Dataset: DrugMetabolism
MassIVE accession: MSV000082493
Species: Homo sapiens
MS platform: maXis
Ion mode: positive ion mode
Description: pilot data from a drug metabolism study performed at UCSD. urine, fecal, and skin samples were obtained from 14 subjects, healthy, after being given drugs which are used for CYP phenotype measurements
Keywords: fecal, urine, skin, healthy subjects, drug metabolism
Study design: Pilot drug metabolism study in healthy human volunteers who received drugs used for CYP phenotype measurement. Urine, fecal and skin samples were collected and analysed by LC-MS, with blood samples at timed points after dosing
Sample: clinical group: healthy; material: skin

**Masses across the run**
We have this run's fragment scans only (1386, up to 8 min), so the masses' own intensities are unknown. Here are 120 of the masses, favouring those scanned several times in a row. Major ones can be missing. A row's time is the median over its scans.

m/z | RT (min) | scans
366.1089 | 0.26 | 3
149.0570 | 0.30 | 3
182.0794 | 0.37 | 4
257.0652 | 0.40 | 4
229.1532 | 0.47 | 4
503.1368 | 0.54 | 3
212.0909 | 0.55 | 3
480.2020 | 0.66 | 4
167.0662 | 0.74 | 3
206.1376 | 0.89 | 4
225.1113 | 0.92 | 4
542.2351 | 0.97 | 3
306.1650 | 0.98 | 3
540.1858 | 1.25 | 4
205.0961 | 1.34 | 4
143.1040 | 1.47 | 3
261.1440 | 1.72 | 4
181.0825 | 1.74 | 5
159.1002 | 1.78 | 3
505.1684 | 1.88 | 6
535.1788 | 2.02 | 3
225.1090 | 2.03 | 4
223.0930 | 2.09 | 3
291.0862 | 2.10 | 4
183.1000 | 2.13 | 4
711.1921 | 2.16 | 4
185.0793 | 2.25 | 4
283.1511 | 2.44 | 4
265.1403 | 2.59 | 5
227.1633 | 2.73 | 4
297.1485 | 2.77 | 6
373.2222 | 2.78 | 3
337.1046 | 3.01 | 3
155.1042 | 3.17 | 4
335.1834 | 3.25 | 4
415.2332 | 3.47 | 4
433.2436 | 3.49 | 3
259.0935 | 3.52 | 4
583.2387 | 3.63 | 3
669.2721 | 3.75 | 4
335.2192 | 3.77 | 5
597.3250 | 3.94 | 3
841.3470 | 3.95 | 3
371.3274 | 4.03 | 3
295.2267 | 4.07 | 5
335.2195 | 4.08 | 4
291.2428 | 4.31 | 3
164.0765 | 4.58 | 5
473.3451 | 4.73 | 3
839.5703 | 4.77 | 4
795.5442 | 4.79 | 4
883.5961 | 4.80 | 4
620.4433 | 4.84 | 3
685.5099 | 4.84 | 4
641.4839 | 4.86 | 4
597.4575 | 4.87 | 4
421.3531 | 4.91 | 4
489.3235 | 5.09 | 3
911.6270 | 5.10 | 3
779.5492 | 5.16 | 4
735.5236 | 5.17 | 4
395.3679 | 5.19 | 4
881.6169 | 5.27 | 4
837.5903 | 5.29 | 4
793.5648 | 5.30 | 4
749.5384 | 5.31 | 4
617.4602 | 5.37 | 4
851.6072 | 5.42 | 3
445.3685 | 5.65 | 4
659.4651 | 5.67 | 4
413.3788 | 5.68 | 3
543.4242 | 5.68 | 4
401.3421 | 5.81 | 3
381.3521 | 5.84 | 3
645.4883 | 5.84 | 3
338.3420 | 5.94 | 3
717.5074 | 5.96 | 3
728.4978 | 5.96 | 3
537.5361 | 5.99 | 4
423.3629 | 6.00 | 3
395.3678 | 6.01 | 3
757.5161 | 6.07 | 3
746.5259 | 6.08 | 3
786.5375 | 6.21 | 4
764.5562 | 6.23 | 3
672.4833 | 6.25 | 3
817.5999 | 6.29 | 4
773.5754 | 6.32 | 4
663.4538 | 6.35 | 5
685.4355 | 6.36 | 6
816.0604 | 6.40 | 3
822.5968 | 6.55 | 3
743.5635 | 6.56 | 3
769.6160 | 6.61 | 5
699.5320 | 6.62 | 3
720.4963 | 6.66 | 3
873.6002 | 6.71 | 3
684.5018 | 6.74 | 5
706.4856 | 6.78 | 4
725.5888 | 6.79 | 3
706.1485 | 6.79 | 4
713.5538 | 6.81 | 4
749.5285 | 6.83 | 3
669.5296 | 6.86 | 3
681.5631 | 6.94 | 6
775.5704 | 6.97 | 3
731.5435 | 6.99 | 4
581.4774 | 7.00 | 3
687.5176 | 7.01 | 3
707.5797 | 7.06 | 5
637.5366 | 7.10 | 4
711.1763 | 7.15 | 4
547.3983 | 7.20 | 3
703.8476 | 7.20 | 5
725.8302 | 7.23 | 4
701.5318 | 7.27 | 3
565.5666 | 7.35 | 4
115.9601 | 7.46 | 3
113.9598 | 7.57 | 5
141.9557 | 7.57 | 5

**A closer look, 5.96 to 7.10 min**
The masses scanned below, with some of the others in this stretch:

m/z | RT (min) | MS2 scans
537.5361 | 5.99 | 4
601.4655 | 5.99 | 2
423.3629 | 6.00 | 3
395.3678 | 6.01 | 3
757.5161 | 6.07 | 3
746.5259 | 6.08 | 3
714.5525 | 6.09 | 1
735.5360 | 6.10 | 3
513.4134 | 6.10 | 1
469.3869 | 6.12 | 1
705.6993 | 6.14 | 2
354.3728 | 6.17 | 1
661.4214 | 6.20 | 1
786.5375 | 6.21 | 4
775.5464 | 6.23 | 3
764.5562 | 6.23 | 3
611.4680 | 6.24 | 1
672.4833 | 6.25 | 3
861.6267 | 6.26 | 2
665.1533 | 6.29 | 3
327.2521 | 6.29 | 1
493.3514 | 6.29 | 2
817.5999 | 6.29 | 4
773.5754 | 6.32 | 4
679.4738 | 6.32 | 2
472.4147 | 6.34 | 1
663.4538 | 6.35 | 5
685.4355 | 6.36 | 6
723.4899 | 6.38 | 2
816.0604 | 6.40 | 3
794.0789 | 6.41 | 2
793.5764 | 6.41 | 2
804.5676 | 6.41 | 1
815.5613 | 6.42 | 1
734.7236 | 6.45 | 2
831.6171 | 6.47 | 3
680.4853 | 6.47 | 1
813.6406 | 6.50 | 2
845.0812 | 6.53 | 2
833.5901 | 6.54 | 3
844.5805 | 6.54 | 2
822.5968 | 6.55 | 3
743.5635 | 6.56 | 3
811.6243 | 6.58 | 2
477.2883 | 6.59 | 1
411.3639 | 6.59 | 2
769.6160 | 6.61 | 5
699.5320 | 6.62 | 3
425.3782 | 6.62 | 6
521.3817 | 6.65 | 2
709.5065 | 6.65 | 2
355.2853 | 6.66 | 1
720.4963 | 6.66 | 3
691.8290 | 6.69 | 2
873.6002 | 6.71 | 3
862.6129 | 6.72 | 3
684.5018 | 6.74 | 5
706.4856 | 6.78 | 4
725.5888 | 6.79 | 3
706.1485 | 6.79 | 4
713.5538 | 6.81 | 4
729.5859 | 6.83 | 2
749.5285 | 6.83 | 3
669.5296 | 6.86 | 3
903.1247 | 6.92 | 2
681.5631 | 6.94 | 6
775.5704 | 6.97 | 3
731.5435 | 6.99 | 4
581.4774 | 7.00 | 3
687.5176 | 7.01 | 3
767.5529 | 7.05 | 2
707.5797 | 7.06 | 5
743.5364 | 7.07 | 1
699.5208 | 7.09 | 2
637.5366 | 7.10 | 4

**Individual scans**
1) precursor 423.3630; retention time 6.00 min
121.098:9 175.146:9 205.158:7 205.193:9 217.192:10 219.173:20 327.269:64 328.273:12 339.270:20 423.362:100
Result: Ion formula probably C30H47O+.
Assigned peaks:
- 175.146 C13H19+
- 205.158 C14H21O+
- 205.193 C15H25+
- 217.192 C16H25+
- 219.173 C15H23O+
- 327.269 C23H35O+
- 339.270 C24H35O+
- 423.362 precursor

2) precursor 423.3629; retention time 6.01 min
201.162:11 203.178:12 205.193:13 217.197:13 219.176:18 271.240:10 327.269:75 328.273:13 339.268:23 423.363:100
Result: Ion formula probably C30H47O+.
Assigned peaks:
- 201.162 C15H21+
- 203.178 C15H23+
- 205.193 C15H25+
- 219.176 C15H23O+
- 271.240 C20H31+
- 327.269 C23H35O+
- 339.268 C24H35O+
- 423.363 precursor

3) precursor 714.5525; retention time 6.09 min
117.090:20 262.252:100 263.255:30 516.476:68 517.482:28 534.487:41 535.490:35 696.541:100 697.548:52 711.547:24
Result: A weak lead: HexCer 34:2;O3, C40H75NO9, [M+H]+.
Assigned peaks:
- 117.090 C6H13O2+
- 262.252 C18H32N+
- 516.476 C34H62NO2+
- 534.487 C34H64NO3+
- 535.490 C38H63O+
- 696.541 C40H74NO8+

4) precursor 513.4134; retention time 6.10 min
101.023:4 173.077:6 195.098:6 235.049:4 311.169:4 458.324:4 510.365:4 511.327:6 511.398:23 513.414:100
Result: Ion formula probably C28H58NaO6+. This ion alone may not settle the call.

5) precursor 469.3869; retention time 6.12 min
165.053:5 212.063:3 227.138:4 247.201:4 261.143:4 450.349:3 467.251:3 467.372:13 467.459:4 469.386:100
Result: Composition C26H54NaO5+; not identified further. This ion alone may not settle the call.

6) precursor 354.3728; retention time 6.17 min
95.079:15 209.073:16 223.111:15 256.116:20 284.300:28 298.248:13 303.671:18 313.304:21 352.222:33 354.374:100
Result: Ion formula probably C23H48NO+. A better scan would help confirm this. Some main peaks are unassigned, so the spectrum may be mixed.

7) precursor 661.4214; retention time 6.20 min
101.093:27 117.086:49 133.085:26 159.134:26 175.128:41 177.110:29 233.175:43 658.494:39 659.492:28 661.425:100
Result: Ion formula probably C31H65O12S+. This ion alone may not settle the call.

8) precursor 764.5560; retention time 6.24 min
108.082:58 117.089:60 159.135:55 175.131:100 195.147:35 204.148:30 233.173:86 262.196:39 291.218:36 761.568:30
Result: Ion formula probably C42H79NNaO9+. This ion alone may not settle the call.

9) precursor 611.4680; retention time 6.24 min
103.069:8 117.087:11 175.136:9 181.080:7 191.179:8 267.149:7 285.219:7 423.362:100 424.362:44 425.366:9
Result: Ion C39H63O5+, likely [M+H]+ of C39H62O5; structure open. A better scan would help confirm this.
Assigned peaks:
- 191.179 C14H23+
- 285.219 C20H29O+
- 423.362 C30H47O+

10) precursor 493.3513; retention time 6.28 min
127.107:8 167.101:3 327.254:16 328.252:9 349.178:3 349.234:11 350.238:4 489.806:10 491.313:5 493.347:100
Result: Ion formula probably C27H50NaO6+.

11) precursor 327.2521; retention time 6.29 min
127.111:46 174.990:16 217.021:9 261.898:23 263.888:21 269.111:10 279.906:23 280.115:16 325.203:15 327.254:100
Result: Ion formula probably C19H35O4+. A better scan would help confirm this.

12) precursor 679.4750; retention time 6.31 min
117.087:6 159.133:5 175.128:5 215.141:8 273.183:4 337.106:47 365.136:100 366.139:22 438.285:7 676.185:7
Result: Ion C34H58F3N10O+; neutral C34H57F3N10O, RDBE 10; structure open.

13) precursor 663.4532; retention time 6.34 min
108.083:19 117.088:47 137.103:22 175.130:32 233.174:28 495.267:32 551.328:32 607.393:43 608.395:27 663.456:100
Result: Composition C42H64O4P+; not identified further.

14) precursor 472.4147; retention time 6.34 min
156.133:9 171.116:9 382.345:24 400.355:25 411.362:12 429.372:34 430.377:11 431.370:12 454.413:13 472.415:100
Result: Candidate ion formulas, none certain: C31H54NO2+ 0.53. The first would be C31H53NO2 as [M+H]+. If C31H54NO2+: assigned product ions: 429.372 C29H49O2+, 411.362 C29H47O+, 400.355 C27H46NO+, 382.345 C27H44N+, 171.116 C13H15+.

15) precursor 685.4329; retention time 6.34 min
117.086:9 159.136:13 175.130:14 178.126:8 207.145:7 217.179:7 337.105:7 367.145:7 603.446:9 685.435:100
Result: Composition C42H63NaO4P+; not identified further. This ion alone may not settle the call.

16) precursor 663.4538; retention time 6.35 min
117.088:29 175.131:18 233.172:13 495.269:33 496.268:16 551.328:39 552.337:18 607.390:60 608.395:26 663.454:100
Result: Level 3: C42H63O4P | [M+H]+ | Tris(2,4-di-tert-butylphenyl)phosphate or isomer | CC(C)(C)c1ccc(OP(=O)(Oc2ccc(C(C)(C)C)cc2C(C)(C)C)Oc2ccc(C(C)(C)C)cc2C(C)(C)C)c(C(C)(C)C)c1. Class: Organic acids and derivatives > Organic phosphoric acids and derivatives.
Assigned peaks:
- 495.269 C30H40O4P+
- 551.328 C34H48O4P+
- 607.390 C38H56O4P+
- 663.454 precursor

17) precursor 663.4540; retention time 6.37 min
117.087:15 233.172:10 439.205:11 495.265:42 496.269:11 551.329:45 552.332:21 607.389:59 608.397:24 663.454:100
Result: Formula C42H63O4P, ion [M+H]+. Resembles Tris(2,4-di-tert-butylphenyl)phosphate (CC(C)(C)c1ccc(OP(=O)(Oc2ccc(C(C)(C)C)cc2C(C)(C)C)Oc2ccc(C(C)(C)C)cc2C(C)(C)C)c(C(C)(C)C)c1) but not peak for peak; possibly an isomer.
Assigned peaks:
- 439.205 C26H32O4P+
- 495.265 C30H40O4P+
- 551.329 C34H48O4P+
- 607.389 C38H56O4P+
- 663.454 precursor

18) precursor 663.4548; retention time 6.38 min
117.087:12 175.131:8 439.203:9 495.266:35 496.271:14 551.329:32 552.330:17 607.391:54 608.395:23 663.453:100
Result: Tentative: Tris(2,4-di-tert-butylphenyl)phosphate (C42H63O4P, [M+H]+), CC(C)(C)c1ccc(OP(=O)(Oc2ccc(C(C)(C)C)cc2C(C)(C)C)Oc2ccc(C(C)(C)C)cc2C(C)(C)C)c(C(C)(C)C)c1, or a close isomer. (Organic acids and derivatives / Organic phosphoric acids and derivatives).
Assigned peaks:
- 439.203 C26H32O4P+
- 495.266 C30H40O4P+
- 551.329 C34H48O4P+
- 607.391 C38H56O4P+
- 663.453 precursor

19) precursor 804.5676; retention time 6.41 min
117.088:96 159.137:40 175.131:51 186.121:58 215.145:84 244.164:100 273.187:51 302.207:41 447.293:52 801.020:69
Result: Ion formula probably C45H79N3O7P+. This ion alone may not settle the call.
Assigned peaks:
- 159.137 C9H19O2+
- 175.131 C9H19O3+
- 186.121 C8H16N3O2+
- 244.164 C11H22N3O3+

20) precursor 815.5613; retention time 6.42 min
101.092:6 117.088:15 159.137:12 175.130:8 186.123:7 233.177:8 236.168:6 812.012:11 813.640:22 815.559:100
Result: Ion formula probably C46H81NaO8P+. This ion alone may not settle the call.

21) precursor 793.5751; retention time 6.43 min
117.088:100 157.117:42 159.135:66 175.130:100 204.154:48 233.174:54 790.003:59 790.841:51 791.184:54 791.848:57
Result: Ion formula probably C46H82O8P+. This ion alone may not settle the call. Some main peaks are unassigned, so the spectrum may be mixed.

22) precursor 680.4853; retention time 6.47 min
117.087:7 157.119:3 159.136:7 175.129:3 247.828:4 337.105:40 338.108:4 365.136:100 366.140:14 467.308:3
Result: Ion formula probably C42H67NO4P+. A better scan would help confirm this.

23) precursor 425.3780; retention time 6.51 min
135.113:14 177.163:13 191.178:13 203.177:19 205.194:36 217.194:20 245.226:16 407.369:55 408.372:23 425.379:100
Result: Composition C30H49O+; not identified further.
Assigned peaks:
- 177.163 C13H21+
- 191.178 C14H23+
- 203.177 C15H23+
- 205.194 C15H25+
- 217.194 C16H25+
- 245.226 C18H29+
- 407.369 C30H47+

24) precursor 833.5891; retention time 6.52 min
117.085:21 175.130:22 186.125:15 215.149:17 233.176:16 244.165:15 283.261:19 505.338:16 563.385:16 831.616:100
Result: Ion formula probably C48H83NO8P+. What was isolated is the M+1 isotope of that ion.

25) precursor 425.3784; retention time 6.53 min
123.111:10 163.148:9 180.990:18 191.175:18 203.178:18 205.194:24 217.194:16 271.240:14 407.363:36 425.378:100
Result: Composition C30H49O+; not identified further. Class: Prenol lipids.
Assigned peaks:
- 163.148 C12H19+
- 203.178 C15H23+
- 205.194 C15H25+
- 217.194 C16H25+
- 271.240 C20H31+
- 407.363 C30H47+
- 425.378 precursor

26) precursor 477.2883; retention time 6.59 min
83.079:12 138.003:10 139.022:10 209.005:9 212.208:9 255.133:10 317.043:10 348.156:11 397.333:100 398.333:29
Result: Ion formula probably C22H46NaO7S+. A better scan would help confirm this. Some main peaks are unassigned, so the spectrum may be mixed.

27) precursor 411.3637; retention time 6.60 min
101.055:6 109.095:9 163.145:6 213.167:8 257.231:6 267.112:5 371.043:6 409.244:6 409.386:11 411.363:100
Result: Ion formula probably C29H47O+. A better scan would help confirm this.

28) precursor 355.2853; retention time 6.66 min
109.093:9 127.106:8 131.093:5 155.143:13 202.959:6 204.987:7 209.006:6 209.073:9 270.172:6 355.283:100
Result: Ion formula probably C21H39O4+. A better scan would help confirm this.

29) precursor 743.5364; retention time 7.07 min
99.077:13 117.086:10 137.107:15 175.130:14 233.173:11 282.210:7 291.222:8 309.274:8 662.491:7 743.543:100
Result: Small ions: 137.107 C8H13N2+.

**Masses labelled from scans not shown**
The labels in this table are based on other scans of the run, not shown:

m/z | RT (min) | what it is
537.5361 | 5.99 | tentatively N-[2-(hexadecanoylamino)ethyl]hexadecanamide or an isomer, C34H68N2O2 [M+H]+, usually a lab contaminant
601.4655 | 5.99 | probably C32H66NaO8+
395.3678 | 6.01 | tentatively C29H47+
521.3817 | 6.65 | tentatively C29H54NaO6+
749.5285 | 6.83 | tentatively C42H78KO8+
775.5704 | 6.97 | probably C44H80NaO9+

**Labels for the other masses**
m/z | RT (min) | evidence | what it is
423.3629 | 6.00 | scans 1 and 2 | tentatively C30H47O+
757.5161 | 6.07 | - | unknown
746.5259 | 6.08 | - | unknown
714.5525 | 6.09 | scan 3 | tentatively HexCer 34:2;O3, C40H75NO9 [M+H]+
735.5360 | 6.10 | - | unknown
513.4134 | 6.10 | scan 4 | tentatively C28H58NaO6+
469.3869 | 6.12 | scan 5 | probably C26H54NaO5+
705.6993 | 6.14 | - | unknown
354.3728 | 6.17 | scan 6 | tentatively C23H48NO+ (the spectrum may be mixed)
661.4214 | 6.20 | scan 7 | tentatively C31H65O12S+
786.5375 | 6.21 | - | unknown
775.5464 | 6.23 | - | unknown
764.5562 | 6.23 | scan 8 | tentatively C42H79NNaO9+
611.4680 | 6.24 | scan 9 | probably C39H62O5 [M+H]+
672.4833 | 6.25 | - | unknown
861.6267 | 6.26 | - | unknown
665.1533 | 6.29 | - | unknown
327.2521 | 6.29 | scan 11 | tentatively C19H35O4+
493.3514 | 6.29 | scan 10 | tentatively C27H50NaO6+
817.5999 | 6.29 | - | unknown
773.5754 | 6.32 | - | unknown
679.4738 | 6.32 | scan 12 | C34H58F3N10O+
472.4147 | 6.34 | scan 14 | unknown
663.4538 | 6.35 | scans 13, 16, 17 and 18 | tentatively Tris(2,4-di-tert-butylphenyl)phosphate or an isomer, C42H63O4P [M+H]+, usually a lab contaminant
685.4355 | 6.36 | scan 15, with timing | probably [M+Na]+ of the molecule that gives 663.4538 (tentatively Tris(2,4-di-tert-butylphenyl)phosphate or an isomer), usually a lab contaminant
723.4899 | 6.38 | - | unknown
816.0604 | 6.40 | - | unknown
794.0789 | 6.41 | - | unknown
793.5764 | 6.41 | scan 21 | tentatively C46H82O8P+ (the spectrum may be mixed)
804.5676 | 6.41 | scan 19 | tentatively C45H79N3O7P+
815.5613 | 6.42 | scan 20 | tentatively C46H81NaO8P+
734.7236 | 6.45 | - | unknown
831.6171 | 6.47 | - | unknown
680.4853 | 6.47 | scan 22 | tentatively C42H67NO4P+
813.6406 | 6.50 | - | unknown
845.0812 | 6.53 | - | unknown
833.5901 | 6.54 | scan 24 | perhaps an isotope peak of C48H83NO8P+
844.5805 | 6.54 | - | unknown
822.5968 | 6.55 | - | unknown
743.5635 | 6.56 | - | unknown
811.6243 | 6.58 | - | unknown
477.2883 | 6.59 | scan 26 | tentatively C22H46NaO7S+ (the spectrum may be mixed)
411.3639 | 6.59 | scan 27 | tentatively C29H47O+
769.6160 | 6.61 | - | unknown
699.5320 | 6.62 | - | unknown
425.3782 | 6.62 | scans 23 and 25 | C30H49O+
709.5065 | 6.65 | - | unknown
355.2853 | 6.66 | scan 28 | tentatively C21H39O4+
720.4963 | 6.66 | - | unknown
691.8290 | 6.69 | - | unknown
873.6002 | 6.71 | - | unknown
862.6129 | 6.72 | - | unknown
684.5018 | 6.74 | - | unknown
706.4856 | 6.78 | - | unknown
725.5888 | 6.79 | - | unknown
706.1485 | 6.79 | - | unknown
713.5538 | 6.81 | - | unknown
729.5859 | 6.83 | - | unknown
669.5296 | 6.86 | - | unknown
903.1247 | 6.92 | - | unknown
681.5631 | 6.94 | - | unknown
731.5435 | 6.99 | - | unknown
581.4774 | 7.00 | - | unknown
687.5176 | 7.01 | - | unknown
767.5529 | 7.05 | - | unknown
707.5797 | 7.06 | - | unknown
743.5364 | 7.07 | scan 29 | unknown
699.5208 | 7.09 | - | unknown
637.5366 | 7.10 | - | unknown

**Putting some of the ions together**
- At 6.35 min, 2 masses probably come from one molecule, tentatively Tris(2,4-di-tert-butylphenyl)phosphate or an isomer (C42H63O4P), usually a lab contaminant: 663.4538 [M+H]+ and 685.4355 [M+Na]+.